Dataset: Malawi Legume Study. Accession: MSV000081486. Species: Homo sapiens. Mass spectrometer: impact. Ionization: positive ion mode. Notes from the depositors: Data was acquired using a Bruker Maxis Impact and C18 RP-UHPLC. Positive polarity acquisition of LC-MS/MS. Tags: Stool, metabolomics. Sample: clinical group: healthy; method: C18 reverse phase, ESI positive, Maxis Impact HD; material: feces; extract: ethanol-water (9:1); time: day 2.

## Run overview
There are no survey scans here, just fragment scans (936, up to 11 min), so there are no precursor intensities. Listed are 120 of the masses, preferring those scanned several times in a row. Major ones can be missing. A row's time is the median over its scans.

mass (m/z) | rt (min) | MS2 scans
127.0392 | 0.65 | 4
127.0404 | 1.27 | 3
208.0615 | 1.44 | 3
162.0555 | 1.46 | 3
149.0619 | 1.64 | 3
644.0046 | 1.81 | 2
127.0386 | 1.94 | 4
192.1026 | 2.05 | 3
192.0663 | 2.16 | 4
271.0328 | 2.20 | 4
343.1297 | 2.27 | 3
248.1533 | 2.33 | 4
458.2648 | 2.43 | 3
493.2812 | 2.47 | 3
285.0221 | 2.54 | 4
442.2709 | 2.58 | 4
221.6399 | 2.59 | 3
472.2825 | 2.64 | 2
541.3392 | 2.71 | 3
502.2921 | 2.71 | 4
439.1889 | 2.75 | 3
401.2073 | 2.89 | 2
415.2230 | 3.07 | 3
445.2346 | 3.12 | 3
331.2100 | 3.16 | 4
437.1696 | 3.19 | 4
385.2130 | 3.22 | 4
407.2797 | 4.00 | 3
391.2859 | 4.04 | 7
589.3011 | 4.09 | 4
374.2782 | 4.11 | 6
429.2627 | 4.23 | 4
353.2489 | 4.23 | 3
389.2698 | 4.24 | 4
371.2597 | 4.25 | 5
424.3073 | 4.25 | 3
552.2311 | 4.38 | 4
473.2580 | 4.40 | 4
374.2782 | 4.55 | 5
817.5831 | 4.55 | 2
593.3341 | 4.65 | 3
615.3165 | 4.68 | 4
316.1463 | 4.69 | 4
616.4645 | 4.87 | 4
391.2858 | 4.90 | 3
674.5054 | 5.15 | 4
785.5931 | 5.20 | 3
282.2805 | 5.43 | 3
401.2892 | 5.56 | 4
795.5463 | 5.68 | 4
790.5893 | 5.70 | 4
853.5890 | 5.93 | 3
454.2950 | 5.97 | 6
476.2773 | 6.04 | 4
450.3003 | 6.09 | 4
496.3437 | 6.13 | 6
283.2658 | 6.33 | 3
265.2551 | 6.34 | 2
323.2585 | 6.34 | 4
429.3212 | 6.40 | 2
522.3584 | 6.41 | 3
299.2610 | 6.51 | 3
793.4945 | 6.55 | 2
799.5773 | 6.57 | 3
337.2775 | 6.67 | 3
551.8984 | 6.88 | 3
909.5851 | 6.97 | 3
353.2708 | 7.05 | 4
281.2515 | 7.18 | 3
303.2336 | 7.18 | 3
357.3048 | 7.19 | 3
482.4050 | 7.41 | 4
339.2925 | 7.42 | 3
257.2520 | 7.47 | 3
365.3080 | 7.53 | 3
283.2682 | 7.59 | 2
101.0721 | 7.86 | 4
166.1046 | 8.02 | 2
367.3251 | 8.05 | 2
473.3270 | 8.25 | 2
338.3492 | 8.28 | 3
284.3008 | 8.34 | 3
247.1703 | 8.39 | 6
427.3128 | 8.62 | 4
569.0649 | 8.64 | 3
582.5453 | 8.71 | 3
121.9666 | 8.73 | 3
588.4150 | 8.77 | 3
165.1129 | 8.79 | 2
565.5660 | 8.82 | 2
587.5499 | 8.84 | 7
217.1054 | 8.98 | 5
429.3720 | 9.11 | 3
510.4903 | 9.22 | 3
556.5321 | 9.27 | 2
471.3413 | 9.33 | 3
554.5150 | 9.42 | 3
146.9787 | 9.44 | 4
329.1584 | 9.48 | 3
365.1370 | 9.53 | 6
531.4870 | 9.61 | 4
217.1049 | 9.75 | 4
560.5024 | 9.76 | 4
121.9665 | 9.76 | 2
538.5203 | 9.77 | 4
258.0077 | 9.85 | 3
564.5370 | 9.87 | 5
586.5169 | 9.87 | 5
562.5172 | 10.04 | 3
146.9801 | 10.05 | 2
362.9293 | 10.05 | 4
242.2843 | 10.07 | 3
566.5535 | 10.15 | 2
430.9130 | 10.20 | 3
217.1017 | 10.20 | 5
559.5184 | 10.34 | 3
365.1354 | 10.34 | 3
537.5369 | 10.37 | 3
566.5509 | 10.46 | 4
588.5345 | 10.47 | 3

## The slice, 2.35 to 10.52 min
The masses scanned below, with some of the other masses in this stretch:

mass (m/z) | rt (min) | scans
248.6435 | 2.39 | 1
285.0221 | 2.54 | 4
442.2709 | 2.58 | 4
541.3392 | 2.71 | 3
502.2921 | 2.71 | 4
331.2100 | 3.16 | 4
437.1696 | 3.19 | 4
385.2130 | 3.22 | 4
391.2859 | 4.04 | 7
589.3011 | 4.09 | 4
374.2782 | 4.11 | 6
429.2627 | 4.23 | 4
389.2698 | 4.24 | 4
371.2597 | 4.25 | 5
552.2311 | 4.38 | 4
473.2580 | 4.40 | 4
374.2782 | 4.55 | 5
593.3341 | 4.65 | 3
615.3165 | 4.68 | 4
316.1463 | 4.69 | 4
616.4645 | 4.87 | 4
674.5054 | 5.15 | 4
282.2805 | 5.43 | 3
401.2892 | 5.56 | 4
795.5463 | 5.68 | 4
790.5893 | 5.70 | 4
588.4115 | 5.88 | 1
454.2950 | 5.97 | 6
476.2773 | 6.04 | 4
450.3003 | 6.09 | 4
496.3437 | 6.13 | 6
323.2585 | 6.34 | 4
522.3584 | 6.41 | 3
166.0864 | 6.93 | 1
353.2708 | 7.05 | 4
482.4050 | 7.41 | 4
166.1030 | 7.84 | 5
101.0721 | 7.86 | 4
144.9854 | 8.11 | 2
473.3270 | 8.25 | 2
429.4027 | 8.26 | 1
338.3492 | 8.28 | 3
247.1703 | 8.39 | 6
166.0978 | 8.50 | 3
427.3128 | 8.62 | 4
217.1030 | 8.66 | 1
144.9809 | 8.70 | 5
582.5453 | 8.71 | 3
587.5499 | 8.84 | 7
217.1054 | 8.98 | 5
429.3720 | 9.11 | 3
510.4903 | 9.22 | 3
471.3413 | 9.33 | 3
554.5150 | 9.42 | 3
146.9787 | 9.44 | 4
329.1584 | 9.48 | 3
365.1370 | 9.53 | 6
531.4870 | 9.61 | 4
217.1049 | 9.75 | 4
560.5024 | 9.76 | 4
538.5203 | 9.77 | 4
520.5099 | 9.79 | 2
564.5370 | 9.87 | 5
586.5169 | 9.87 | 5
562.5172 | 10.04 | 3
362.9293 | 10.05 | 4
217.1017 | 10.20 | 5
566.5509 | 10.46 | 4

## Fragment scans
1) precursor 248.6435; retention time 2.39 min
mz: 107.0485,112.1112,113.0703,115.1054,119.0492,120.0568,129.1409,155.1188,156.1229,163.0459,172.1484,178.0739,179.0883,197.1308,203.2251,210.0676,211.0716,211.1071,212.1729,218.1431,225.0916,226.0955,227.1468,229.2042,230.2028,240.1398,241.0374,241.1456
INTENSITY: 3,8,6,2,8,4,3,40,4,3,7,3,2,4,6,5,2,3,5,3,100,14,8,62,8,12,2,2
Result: No confident match or formula.

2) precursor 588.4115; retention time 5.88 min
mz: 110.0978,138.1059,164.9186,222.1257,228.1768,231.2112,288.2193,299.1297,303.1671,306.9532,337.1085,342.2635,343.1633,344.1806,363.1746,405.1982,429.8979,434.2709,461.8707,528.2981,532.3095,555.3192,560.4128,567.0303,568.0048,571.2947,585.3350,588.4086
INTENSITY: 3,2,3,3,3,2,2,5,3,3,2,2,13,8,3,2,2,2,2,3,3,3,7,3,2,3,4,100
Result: Composition C30H55N5NaO5+; not identified further. Another ion of the same compound would help confirm this.

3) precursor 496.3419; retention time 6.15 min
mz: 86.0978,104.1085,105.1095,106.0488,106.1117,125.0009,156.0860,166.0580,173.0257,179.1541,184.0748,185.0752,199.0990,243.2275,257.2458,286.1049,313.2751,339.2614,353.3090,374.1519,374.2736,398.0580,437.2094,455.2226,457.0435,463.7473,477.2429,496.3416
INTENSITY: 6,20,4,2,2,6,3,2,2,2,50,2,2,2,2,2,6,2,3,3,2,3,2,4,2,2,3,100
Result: [M+H]+ of LPC 16:0, C24H50NO7P (rule-based lipid annotation). The spectrum gives chain length, not branching or attachment site.
Annotated peaks: 496.3416 C24H51NO7P+ precursor; 313.2751 C19H37O3+ loss of C5H14NO4P; 286.1049 C9H21NO7P+; 125.0009 C2H6O4P+; 106.0488 C3H8NO3+

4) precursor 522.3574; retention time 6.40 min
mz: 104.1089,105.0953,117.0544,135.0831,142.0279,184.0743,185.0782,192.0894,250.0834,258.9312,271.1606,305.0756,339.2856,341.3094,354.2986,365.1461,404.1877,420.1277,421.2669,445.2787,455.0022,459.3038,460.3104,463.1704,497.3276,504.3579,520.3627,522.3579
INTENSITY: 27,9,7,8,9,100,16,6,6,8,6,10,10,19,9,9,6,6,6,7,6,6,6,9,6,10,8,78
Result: Composition C26H53NO7P+; not identified further. Likely class: Glycerophospholipids.
Annotated peaks: 522.3579 C26H53NO7P+ precursor; 354.2986 C21H40NO3+ loss of C5H13O4P; 250.0834 C9H17NO5P+; 117.0544 C5H9O3+

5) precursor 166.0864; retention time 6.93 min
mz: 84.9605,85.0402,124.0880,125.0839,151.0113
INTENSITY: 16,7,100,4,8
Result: Composition C9H12NO2+; not identified further.

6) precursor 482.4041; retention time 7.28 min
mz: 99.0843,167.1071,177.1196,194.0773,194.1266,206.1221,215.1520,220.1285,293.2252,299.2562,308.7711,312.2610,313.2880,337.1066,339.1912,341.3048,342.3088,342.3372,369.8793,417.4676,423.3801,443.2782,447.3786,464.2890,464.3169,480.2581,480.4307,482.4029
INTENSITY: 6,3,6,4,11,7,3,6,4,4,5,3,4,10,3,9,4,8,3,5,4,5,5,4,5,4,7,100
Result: Tentative composition C25H56NO7+. The call may need more than this one scan.

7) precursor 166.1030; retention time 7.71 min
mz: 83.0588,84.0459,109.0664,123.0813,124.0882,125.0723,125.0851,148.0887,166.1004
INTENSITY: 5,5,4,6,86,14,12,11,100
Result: Unassigned.

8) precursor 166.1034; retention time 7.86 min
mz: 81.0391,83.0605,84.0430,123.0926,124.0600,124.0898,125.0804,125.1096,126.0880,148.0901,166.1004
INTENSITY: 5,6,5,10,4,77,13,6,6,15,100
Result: Unassigned.

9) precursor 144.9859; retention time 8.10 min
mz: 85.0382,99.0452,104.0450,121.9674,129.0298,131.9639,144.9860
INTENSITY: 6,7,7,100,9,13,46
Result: Tentative composition C5H2N2NaS+. Much of the strong signal is not assigned to this ion.

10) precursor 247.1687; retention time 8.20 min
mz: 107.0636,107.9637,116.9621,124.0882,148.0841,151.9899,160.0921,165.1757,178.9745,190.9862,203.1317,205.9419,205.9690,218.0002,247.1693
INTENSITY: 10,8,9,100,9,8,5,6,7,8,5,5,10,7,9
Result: Tentative composition C12H19N6+. A better scan would help confirm this.
Annotated peaks: 247.1693 C12H19N6+ precursor; 124.0882 C6H10N3+ loss of C6H9N3

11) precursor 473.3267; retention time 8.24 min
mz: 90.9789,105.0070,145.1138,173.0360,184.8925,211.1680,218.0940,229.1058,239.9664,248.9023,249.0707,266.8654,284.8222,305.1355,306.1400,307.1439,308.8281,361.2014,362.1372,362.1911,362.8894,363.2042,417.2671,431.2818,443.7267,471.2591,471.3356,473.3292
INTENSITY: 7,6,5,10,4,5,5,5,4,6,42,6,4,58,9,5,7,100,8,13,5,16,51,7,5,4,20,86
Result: Tentative composition C29H45O5+.

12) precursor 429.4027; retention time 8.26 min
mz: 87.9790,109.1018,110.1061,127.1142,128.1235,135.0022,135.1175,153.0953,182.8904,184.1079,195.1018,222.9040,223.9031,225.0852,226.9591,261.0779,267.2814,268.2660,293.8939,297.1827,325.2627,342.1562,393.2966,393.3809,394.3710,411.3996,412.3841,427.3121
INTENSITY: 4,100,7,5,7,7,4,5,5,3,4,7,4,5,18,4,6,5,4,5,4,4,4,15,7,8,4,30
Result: Losses from the precursor: 2 H2O to 393.3809. Small ions: 109.1018 C8H13+.

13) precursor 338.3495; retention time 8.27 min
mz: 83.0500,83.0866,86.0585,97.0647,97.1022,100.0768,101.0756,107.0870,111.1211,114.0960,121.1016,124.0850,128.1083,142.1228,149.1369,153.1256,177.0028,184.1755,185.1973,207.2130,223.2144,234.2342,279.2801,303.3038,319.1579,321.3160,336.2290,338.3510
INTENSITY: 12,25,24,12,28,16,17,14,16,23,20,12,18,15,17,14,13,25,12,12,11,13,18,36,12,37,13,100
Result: Small ions: 128.1083 C7H14NO+, 121.1016 C9H13+, 100.0768 C5H10NO+, 97.1022 C7H13+, 83.0866 C6H11+, 83.0500 C5H7O+.

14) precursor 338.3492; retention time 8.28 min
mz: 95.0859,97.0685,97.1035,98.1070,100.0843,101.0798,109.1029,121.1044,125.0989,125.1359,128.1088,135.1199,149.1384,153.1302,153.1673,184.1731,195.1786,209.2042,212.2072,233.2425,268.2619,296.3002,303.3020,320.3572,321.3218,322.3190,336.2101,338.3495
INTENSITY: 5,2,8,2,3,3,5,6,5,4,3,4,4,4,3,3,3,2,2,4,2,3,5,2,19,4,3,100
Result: Losses from the precursor: NH3 to 321.3218. Small ions: 95.0859 C7H11+.

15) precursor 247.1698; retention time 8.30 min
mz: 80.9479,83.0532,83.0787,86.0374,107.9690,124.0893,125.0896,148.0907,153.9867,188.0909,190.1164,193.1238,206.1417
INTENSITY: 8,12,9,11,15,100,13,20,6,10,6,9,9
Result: Tentative composition C16H23O2+. A better scan would help confirm this.
Annotated peaks: 193.1238 C12H17O2+ loss of C4H6

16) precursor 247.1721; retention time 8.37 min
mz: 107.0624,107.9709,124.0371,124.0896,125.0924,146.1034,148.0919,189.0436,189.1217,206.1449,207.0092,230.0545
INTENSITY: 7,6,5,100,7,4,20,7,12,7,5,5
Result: Possibly a dimer of the ion at 124.0896. Candidate ion formulas, none certain: C13H27O2S+ 0.24.

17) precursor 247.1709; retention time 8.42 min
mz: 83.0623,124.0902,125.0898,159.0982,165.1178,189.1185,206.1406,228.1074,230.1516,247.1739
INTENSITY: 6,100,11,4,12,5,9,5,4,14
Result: Tentative composition C16H23O2+. A better scan would help confirm this. Much of the strong signal is not assigned to this ion.

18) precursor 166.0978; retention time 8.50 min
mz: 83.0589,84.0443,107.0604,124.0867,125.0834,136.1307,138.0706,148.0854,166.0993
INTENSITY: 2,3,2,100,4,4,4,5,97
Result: Candidate ion formulas, none certain: C8H12N3O+ 0.87. If right, neutral C8H11N3O, [M+H]+. Losses from the precursor: C2H2O to 124.0867.

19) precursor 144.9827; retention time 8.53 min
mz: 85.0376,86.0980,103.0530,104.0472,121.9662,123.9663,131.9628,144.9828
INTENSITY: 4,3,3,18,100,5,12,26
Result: Reads as inorganic or metal-containing ion.

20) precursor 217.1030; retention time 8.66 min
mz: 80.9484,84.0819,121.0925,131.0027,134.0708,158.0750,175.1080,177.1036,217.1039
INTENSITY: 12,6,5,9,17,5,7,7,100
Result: Reads as inorganic or metal-containing ion. A better scan would help confirm this.

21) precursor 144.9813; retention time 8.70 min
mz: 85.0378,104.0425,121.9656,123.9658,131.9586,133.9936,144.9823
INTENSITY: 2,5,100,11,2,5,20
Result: Reads as inorganic or metal-containing ion.

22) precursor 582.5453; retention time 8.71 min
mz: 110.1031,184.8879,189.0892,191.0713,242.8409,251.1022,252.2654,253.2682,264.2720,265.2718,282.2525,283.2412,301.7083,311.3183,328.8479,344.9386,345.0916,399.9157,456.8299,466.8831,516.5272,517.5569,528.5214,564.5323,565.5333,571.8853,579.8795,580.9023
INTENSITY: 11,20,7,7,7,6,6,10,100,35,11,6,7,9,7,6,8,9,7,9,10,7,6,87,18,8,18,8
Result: Composition C36H72NO4+; not identified further. Much of the strong signal is not assigned to this ion.

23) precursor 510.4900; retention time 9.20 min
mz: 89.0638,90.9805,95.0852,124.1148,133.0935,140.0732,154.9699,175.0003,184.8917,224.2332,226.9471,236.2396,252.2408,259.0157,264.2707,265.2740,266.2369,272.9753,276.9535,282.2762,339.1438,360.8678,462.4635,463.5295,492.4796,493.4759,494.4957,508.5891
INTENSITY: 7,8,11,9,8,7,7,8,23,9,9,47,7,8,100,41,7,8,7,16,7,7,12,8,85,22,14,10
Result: Cer 32:1;O2, C32H63NO3, [M+H]+; ceramide by its class-specific fragments.
Annotated peaks: 492.4796 C32H62NO2+ loss of H2O; 462.4635 C31H60NO+ loss of CH4O2; 264.2707 C18H34N+; 95.0852 C7H11+

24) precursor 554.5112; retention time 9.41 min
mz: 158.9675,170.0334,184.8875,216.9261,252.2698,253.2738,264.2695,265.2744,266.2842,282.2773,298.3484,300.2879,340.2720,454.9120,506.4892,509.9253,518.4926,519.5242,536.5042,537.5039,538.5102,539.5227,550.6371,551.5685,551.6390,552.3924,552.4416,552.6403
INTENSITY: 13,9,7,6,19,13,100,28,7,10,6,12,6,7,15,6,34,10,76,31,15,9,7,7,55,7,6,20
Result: Likely formula C34H67NO4 ([M+H]+, ion C34H68NO4+). Likely class: Sphingolipids.
Annotated peaks: 536.5042 C34H66NO3+ loss of H2O; 518.4926 C34H64NO2+ loss of 2 H2O; 300.2879 C18H38NO2+; 298.3484 C20H44N+; 282.2773 C18H36NO+; 266.2842 C18H36N+; 264.2695 C18H34N+; 252.2698 C17H34N+

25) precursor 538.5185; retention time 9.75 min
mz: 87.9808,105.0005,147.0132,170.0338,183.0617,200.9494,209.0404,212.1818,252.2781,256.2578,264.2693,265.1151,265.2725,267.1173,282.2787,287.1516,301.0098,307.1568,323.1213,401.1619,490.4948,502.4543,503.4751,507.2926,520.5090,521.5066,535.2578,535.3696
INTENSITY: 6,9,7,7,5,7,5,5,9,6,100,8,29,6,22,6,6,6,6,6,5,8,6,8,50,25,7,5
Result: [M+H]+ of Cer 18:1;O2/16:0, C34H67NO3 (rule-based lipid annotation). Double-bond positions are not determined.
Annotated peaks: 520.5090 C34H66NO2+ loss of H2O; 490.4948 C33H64NO+ loss of CH4O2; 282.2787 C18H36NO+; 264.2693 C18H34N+

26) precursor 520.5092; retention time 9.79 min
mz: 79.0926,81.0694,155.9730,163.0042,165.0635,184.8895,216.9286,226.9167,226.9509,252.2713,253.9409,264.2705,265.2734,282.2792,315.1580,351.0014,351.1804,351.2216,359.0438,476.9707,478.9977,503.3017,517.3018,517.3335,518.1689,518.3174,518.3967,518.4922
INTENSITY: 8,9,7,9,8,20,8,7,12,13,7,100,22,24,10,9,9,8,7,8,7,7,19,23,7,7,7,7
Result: Elutes with scan 25, and the two masses fit one molecule, C34H67NO3, as [M+H]+ there and [M+H-H2O]+ here. So this ion is probably C34H66NO2+.
Annotated peaks: 282.2792 C18H36NO+; 264.2705 C18H34N+; 81.0694 C6H9+

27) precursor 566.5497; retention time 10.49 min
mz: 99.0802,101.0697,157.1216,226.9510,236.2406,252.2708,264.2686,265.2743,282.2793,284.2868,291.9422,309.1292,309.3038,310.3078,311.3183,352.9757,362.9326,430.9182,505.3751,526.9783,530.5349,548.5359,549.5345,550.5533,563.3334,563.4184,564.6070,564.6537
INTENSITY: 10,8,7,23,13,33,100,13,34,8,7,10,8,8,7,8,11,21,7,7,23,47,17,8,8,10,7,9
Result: ceramide; Cer 18:1;O2/18:0; C36H71NO3; [M+H]+. Double-bond positions are not determined.
Annotated peaks: 548.5359 C36H70NO2+ loss of H2O; 282.2793 C18H36NO+; 264.2686 C18H34N+; 157.1216 C9H17O2+; 99.0802 C6H11O+

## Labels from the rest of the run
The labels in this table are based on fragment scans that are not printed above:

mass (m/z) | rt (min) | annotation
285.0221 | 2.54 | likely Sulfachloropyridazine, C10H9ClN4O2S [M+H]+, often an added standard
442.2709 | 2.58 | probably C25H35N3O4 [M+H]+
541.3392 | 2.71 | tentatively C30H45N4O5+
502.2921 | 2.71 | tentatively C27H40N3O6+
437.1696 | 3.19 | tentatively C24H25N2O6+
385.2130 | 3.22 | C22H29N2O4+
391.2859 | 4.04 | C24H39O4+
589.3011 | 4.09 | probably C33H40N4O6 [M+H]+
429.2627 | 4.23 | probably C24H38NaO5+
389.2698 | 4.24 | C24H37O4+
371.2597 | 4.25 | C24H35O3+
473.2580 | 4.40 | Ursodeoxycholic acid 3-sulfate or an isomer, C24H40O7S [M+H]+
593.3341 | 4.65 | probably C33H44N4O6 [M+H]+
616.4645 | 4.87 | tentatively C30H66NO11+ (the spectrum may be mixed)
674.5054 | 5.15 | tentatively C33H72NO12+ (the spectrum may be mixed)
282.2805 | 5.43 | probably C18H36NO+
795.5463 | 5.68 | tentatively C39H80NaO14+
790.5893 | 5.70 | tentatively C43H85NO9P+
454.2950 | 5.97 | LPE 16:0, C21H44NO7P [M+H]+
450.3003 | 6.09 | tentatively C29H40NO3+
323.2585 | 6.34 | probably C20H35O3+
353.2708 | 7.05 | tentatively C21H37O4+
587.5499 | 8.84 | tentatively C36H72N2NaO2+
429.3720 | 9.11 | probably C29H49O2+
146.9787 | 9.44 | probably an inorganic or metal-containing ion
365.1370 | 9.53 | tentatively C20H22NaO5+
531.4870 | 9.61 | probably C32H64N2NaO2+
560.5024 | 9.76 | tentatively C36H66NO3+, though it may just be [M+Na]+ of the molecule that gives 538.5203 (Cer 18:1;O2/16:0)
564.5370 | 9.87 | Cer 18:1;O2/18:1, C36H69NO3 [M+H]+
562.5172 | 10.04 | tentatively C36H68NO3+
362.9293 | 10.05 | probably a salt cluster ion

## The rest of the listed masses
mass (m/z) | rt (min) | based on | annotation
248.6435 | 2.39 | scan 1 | not assigned
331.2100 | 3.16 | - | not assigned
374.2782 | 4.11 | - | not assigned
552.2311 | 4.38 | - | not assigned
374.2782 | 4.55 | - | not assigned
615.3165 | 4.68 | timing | probably [M+Na]+ of the molecule that gives 593.3341 (C33H44N4O6)
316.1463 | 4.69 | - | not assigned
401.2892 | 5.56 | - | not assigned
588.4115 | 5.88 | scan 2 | probably C30H55N5NaO5+
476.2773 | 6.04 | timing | probably [M+Na]+ of the molecule that gives 454.2950 (LPE 16:0)
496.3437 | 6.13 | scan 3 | LPC 16:0, C24H50NO7P [M+H]+
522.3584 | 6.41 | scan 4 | C26H53NO7P+
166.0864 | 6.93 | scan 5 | C9H12NO2+
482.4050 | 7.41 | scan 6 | tentatively C25H56NO7+
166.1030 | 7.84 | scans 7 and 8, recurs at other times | not assigned (perhaps background, or a peak's tail)
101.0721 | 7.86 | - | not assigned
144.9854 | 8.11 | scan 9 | tentatively C5H2N2NaS+ (the spectrum may be mixed)
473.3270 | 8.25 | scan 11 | tentatively C29H45O5+
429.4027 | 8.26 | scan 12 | not assigned
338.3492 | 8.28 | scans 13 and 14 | not assigned
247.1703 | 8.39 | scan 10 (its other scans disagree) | tentatively C12H19N6+
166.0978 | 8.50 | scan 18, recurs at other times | not assigned (perhaps background, or a peak's tail)
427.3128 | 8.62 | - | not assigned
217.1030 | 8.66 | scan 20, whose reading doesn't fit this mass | not assigned
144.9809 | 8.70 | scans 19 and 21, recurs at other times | probably an inorganic or metal-containing ion (perhaps background, or a peak's tail)
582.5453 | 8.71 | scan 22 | probably C36H72NO4+ (the spectrum may be mixed)
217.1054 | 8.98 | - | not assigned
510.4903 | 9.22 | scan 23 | Cer 32:1;O2, C32H63NO3 [M+H]+
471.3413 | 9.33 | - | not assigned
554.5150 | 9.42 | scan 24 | probably C34H67NO4 [M+H]+
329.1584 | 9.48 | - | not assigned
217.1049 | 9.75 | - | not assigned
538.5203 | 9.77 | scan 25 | Cer 18:1;O2/16:0, C34H67NO3 [M+H]+
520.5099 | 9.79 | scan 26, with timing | probably [M+H-H2O]+ of the molecule that gives 538.5203 (Cer 18:1;O2/16:0)
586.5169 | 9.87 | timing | probably [M+Na]+ of the molecule that gives 564.5370 (Cer 18:1;O2/18:1)
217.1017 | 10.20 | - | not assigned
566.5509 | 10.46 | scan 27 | Cer 18:1;O2/18:0, C36H71NO3 [M+H]+

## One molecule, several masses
- At 4.65 min, 2 masses probably come from one molecule, C33H44N4O6: 593.3341 [M+H]+ and 615.3165 [M+Na]+.
- At 5.97 min, 2 masses probably come from one molecule, LPE 16:0 (C21H44NO7P): 454.2950 [M+H]+ and 476.2773 [M+Na]+.
- At 9.77 min, 2 masses probably come from one molecule, Cer 18:1;O2/16:0 (C34H67NO3): 538.5203 [M+H]+ and 520.5099 [M+H-H2O]+.
- At 9.87 min, 2 masses probably come from one molecule, Cer 18:1;O2/18:1 (C36H69NO3): 564.5370 [M+H]+ and 586.5169 [M+Na]+.